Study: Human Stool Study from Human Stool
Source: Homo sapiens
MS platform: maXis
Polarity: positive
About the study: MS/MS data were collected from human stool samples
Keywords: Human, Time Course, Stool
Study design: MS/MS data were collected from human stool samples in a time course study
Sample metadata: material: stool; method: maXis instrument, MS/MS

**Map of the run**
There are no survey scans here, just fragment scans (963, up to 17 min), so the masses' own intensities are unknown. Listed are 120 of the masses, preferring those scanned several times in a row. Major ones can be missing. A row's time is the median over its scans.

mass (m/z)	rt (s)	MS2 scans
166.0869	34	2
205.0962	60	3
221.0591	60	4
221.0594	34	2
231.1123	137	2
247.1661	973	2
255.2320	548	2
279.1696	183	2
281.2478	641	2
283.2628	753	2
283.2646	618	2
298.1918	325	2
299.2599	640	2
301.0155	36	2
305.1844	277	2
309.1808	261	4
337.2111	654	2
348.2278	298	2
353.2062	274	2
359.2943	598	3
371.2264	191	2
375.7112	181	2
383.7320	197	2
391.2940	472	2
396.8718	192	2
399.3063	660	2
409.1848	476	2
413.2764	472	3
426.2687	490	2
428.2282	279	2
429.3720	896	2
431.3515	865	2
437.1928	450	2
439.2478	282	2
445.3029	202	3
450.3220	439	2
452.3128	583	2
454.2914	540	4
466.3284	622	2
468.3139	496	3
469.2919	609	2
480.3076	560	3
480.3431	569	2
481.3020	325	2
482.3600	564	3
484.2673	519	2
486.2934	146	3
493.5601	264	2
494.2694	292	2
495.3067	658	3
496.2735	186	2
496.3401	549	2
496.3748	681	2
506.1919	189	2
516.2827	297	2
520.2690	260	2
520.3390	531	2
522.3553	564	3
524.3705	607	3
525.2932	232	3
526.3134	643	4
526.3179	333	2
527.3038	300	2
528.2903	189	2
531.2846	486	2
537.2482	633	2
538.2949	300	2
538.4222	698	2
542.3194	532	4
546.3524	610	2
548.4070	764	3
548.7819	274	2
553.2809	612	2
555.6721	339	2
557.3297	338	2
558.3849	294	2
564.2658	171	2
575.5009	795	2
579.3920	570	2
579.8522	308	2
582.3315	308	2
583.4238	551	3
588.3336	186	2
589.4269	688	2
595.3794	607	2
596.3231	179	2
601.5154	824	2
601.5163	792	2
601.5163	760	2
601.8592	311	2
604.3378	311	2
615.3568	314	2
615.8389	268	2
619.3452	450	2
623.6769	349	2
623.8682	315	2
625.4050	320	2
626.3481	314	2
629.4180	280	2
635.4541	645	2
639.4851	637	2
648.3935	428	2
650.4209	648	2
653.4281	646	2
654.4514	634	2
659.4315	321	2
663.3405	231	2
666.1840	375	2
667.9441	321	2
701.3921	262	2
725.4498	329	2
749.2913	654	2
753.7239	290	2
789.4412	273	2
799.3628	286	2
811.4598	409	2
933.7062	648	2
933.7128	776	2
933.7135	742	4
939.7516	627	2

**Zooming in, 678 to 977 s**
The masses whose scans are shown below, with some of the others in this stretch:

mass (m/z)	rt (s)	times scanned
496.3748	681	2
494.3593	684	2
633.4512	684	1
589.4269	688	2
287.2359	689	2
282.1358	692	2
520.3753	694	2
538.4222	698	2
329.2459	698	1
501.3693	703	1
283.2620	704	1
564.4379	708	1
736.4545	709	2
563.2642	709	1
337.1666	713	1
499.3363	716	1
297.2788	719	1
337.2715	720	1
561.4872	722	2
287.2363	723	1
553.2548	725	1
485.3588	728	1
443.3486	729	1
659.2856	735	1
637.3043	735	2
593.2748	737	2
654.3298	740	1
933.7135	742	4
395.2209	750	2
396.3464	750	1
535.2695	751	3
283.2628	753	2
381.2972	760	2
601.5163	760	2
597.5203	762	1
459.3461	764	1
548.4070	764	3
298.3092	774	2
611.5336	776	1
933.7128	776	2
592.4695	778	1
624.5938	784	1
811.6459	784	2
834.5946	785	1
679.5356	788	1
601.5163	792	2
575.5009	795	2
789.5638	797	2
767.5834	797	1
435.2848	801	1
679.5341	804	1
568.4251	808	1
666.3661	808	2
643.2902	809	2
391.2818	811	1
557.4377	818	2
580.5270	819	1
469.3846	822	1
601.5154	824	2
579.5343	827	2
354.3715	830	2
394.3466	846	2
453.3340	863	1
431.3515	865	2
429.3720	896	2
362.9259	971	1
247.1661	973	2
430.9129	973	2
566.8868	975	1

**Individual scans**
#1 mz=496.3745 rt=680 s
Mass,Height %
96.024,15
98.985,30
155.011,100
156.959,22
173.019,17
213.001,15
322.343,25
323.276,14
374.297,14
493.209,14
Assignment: Ion formula probably C25H55NO6P+. This scan alone may not settle the call.

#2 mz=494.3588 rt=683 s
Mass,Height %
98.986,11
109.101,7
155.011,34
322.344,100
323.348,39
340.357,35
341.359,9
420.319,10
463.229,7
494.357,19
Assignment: [M+H]+ of LPE O-20:1, C25H52NO6P. Confidence 0.91.
Annotated peaks: 98.986: H4O4P+; 109.101: C8H13+; 155.011: C3H8O5P+; 322.344: C22H44N+; 340.357: C22H46NO+; 494.357: C25H53NO6P+ precursor

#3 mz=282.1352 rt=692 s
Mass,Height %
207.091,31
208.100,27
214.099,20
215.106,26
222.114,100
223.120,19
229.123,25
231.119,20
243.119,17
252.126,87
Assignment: Precursor loses CH2O to 252.126, C2H4O2 to 222.114. No confident formula. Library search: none.

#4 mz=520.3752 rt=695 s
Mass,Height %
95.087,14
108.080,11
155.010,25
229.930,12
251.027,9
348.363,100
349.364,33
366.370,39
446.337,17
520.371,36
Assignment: A weak lead: LPE O-22:2, C27H54NO6P, [M+H]+. Confidence 0.56.
Annotated peaks: 95.087: C7H11+; 108.080: C7H10N+; 155.010: C3H8O5P+; 348.363: C24H46N+; 366.370: C24H48NO+; 446.337: C24H49NO4P+ (C3H6O2 lost)

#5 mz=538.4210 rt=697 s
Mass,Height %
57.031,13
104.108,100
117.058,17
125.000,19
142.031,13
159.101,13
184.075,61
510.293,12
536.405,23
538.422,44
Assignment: Ion formula probably C28H61NO6P+. Confidence 0.56.
Annotated peaks: 104.108: C5H14NO+; 125.000: C2H6O4P+; 159.101: C8H15O3+; 538.422: C28H61NO6P+ precursor

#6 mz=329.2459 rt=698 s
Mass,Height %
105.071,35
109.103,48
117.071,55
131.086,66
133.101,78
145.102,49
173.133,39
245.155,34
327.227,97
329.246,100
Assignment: The ion is C22H33O2+. Confidence 0.94.
Annotated peaks: 105.071: C8H9+; 109.103: C8H13+; 117.071: C9H9+; 131.086: C10H11+; 133.101: C10H13+; 145.102: C11H13+; 173.133: C13H17+; 245.155: C16H21O2+ (C6H12 lost); 329.246: C22H33O2+ precursor

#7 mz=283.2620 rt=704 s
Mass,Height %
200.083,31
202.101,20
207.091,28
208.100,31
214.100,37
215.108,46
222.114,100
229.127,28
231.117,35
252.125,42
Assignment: No confident formula. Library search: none.

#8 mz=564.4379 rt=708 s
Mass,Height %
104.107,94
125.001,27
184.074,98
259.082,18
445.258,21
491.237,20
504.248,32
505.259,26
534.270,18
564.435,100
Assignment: Likely the lipid LPC O-22:1 (C30H62NO6P, [M+H]+).

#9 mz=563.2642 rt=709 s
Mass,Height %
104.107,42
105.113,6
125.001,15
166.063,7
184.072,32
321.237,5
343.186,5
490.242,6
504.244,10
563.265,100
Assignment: Low-mass fragments fit 104.107 C5H14NO+. Often a marker: 104.107 (choline); isomers are possible. No confident formula. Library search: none.

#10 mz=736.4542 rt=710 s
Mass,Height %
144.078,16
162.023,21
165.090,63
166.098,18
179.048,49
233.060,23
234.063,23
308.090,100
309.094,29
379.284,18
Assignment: Likely formula C39H65N3O8S ([M+H]+, ion C39H66N3O8S+). This scan alone may not settle the call. Confidence 0.84.
Annotated peaks: 144.078: C5H10N3O2+; 162.023: C5H8NO3S+; 166.098: C8H12N3O+; 234.063: C8H12NO7+

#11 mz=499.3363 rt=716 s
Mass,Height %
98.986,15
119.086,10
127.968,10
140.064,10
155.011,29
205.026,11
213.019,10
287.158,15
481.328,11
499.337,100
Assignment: Precursor loses H2O to 481.328. No confident formula. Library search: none.

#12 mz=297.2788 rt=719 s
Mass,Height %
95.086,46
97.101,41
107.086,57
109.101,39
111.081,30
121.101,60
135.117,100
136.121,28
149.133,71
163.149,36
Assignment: A weak lead: FA 18:1 methyl ester, C19H36O2, [M+H]+. Confidence 0.56.
Annotated peaks: 95.086: C7H11+; 97.101: C7H13+; 107.086: C8H11+; 109.101: C8H13+; 111.081: C7H11O+; 121.101: C9H13+; 135.117: C10H15+; 149.133: C11H17+; 163.149: C12H19+

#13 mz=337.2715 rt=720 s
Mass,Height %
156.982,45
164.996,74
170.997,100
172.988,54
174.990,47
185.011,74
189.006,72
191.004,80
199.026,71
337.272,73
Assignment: The ion is C19H38NaO3+. This ion alone may not settle the call. Some main peaks are unassigned, so the spectrum may be mixed.

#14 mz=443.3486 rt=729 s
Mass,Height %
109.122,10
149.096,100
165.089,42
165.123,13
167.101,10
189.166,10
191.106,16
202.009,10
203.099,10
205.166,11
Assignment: The ion is C29H47O3+. This scan alone may not settle the call. Confidence 0.91.
Structure candidates for C29H46O3 [M+H]+, most likely first: CC(C)=CCCC(C)=CCCC(C)=CCCC(C)(O)CCc1c(C)c(O)c(C)c(C)c1O (0.12); CC(C)=CCCC(C)=CCCC(C)=CCCC(C)(O)CCc1c(C)c(C)c(O)c(O)c1C (0.03); other (0.85)
Annotated peaks: 149.096: C10H13O+; 189.166: C14H21+; 191.106: C12H15O2+

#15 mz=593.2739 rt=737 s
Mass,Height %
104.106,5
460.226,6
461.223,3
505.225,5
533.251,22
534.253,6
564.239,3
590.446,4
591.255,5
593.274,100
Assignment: Ion formula probably C32H42NaO9+. This scan alone may not settle the call. Confidence 0.71.
Annotated peaks: 461.223: C25H33O8+; 533.251: C30H38NaO7+ (C2H4O2 lost); 593.274: C32H42NaO9+ precursor

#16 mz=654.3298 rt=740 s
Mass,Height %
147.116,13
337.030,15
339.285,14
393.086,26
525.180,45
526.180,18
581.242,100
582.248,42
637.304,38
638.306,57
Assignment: Ion formula probably C33H54NO8P2+. This spectrum alone may not be enough to confirm it. Confidence 0.57.
Annotated peaks: 147.116: C11H15+; 393.086: C15H23O8P2+; 525.180: C25H35O8P2+; 581.242: C29H43O8P2+ (C4H11N lost); 637.304: C33H51O8P2+ (NH3 lost); 638.306: C32H50NO8P2+ (CH4 lost)

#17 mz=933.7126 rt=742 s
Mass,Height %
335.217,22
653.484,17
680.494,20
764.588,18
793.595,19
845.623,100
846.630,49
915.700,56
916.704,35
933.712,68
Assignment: Precursor loses H2O to 915.700. No confident formula. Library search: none.

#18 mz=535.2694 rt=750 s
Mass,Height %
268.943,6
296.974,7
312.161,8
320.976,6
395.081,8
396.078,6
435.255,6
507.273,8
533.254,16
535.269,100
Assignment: Precursor loses CO to 507.273. No confident formula. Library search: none.

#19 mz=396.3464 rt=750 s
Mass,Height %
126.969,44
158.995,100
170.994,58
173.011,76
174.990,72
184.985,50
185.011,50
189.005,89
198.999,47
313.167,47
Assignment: Ion formula probably C24H46NO3+. Some main peaks are unassigned, so the spectrum may be mixed.

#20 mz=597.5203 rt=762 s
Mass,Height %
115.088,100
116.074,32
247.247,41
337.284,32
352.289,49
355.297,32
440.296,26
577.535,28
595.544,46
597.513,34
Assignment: Ion formula probably C35H69N2O5+. This scan alone may not settle the call. Confidence 0.73.
Structure candidates for C35H68N2O5 [M+H]+, most likely first: NAOrn 14:0/16:0, CCCCCCCCCCCCCC(=O)OC(CCCCCCCC)CCCCCCC(=O)NC(CCCN)C(=O)O (0.10); CCCCCCCCCCCCCCC(=O)OC(CCCCCCC)CCCCCCC(=O)NC(CCCN)C(=O)O (0.04); CCCCCCCCCCCCCCCC(=O)OC(CCCCCC)CCCCCCC(=O)NC(CCCN)C(=O)O (0.03); other (0.83)
Annotated peaks: 115.088: C5H11N2O+; 337.284: C20H37N2O2+; 352.289: C21H38NO3+; 355.297: C20H39N2O3+

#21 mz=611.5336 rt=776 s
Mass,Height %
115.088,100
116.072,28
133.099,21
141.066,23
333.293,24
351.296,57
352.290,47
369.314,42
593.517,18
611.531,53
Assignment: Likely NAOrn 15:0/16:0, CCCCCCCCCCCCCCC(=O)OC(CCCCCCCC)CCCCCCC(=O)NC(CCCN)C(=O)O or a close isomer (C36H70N2O5, [M+H]+). Confidence 0.76.
Structure candidates for C36H70N2O5 [M+H]+, most likely first: NAOrn 15:0/16:0, CCCCCCCCCCCCCCC(=O)OC(CCCCCCCC)CCCCCCC(=O)NC(CCCN)C(=O)O (0.22); CCCCCCCCCCCCCC(=O)OC(CCCCCCCC)CCCCCCCC(=O)NC(CCCN)C(=O)O (0.15); 5-amino-2-(9-decanoyloxyhenicosanoylamino)pentanoic acid, CCCCCCCCCCCCC(CCCCCCCC(=O)NC(CCCN)C(=O)O)OC(=O)CCCCCCCCC (0.06); 5-amino-2-(9-undecanoyloxyicosanoylamino)pentanoic acid, CCCCCCCCCCCC(CCCCCCCC(=O)NC(CCCN)C(=O)O)OC(=O)CCCCCCCCCC (0.06); 5-amino-2-(9-dodecanoyloxynonadecanoylamino)pentanoic acid, CCCCCCCCCCCC(=O)OC(CCCCCCCCCC)CCCCCCCC(=O)NC(CCCN)C(=O)O (0.05); other (0.46)
Annotated peaks: 115.088: C5H11N2O+; 116.072: C5H10NO2+; 133.099: C5H13N2O2+; 141.066: C6H9N2O2+; 333.293: C21H37N2O+; 352.290: C21H38NO3+; 369.314: C21H41N2O3+; 611.531: C36H71N2O5+ precursor

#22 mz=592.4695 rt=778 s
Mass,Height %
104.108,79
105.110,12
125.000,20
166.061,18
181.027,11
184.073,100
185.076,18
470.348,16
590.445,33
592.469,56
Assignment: Likely the lipid LPC O-24:1 (C32H66NO6P, [M+H]+). Confidence 0.76.
Annotated peaks: 104.108: C5H14NO+; 125.000: C2H6O4P+; 166.061: C5H13NO3P+; 181.027: C5H10O5P+; 184.073: C5H15NO4P+; 592.469: C32H67NO6P+ precursor

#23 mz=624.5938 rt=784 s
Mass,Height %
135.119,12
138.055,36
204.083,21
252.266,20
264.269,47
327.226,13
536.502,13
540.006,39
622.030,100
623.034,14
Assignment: Ion formula probably C39H78NO4+. Some main peaks are unassigned, so the spectrum may be mixed.

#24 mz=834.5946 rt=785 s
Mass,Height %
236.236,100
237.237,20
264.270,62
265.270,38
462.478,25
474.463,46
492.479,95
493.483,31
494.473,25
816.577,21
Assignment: Likely formula C44H83NO13 ([M+H]+, ion C44H84NO13+). Confidence 0.93. Likely class: Sphingolipids.
Annotated peaks: 236.236: C16H30N+; 264.270: C18H34N+; 474.463: C32H60NO+; 492.479: C32H62NO2+; 816.577: C44H82NO12+ (H2O lost)

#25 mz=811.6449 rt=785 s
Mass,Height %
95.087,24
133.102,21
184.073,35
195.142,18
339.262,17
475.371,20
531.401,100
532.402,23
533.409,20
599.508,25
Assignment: Low-mass fragments fit 95.087 C7H11+. No confident formula. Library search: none.

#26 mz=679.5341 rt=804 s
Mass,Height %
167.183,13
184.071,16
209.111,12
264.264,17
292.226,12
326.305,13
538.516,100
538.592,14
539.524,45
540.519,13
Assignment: Precursor loses C2H8NO4P to 538.516. No confident formula. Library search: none.

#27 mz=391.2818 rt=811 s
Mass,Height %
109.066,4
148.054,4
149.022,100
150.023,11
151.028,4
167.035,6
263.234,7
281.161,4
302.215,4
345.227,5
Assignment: Likely formula C24H38O4 ([M+H]+, ion C24H39O4+). Confidence 0.91. Likely class: Benzene and substituted derivatives.
Annotated peaks: 149.022: C8H5O3+; 167.035: C8H7O4+

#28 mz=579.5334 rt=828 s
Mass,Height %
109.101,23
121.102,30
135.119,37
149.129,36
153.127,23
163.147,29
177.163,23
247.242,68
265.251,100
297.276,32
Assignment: Ion formula probably C37H71O4+. Confidence 0.61.
Annotated peaks: 109.101: C8H13+; 121.102: C9H13+; 135.119: C10H15+; 153.127: C10H17O+; 163.147: C12H19+; 177.163: C13H21+; 247.242: C18H31+; 265.251: C18H33O+; 297.276: C19H37O2+

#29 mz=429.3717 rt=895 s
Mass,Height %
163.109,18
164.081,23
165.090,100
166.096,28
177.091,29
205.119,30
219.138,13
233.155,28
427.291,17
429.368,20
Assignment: The ion is C29H49O2+. Confidence 0.93.
Annotated peaks: 165.090: C10H13O2+; 177.091: C11H13O2+; 219.138: C14H19O2+; 233.155: C15H21O2+

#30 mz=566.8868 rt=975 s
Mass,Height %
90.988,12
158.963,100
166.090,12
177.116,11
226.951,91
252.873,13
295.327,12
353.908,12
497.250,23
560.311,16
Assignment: Reads as salt cluster ion. This scan alone may not settle the call. Confidence 0.66.

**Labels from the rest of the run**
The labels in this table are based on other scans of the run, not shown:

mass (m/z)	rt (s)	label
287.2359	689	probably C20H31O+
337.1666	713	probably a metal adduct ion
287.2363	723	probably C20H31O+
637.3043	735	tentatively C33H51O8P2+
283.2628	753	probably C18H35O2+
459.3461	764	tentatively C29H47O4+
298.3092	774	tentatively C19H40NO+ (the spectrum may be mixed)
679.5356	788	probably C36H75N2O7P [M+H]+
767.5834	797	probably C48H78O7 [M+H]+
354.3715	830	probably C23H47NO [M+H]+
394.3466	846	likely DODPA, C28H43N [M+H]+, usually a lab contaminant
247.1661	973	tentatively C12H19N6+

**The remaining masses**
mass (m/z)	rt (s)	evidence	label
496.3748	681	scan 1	tentatively C25H55NO6P+
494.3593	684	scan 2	LPE O-20:1, C25H52NO6P [M+H]+
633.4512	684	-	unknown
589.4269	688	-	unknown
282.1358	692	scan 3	unknown
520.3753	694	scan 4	tentatively LPE O-22:2, C27H54NO6P [M+H]+
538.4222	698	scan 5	tentatively C28H61NO6P+
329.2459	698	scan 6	C22H33O2+
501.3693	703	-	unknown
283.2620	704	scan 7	unknown
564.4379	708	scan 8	likely LPC O-22:1, C30H62NO6P [M+H]+
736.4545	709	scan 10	probably C39H65N3O8S [M+H]+
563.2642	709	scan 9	unknown
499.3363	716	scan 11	unknown
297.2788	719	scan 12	tentatively FA 18:1 methyl ester, C19H36O2 [M+H]+
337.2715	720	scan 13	probably C19H38NaO3+ (the spectrum may be mixed)
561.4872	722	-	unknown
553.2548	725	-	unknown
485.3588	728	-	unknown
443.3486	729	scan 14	probably C29H47O3+
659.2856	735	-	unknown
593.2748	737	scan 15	tentatively C32H42NaO9+
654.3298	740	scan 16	tentatively C33H54NO8P2+
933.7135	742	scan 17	unknown
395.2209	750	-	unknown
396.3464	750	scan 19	tentatively C24H46NO3+ (the spectrum may be mixed)
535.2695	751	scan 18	unknown
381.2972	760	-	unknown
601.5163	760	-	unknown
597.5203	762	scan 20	tentatively C35H69N2O5+
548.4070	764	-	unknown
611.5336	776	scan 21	likely NAOrn 15:0/16:0 or an isomer, C36H70N2O5 [M+H]+
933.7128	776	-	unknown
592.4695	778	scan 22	likely LPC O-24:1, C32H66NO6P [M+H]+
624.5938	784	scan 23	tentatively C39H78NO4+ (the spectrum may be mixed)
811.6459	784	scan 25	unknown
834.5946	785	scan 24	probably C44H83NO13 [M+H]+
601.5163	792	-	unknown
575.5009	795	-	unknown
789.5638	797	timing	probably [M+Na]+ of the molecule that gives 767.5834 (C48H78O7)
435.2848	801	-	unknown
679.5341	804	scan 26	unknown
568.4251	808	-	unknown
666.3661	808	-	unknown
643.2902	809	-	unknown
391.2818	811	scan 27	probably C24H38O4 [M+H]+
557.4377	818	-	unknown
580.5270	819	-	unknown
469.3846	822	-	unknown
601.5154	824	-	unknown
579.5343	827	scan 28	tentatively C37H71O4+
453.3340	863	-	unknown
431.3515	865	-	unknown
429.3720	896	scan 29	C29H49O2+
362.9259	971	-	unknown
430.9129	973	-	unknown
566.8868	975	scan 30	probably a salt cluster ion

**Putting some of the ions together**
- At 797 s, 2 masses probably come from one molecule, C48H78O7: 767.5834 [M+H]+ and 789.5638 [M+Na]+.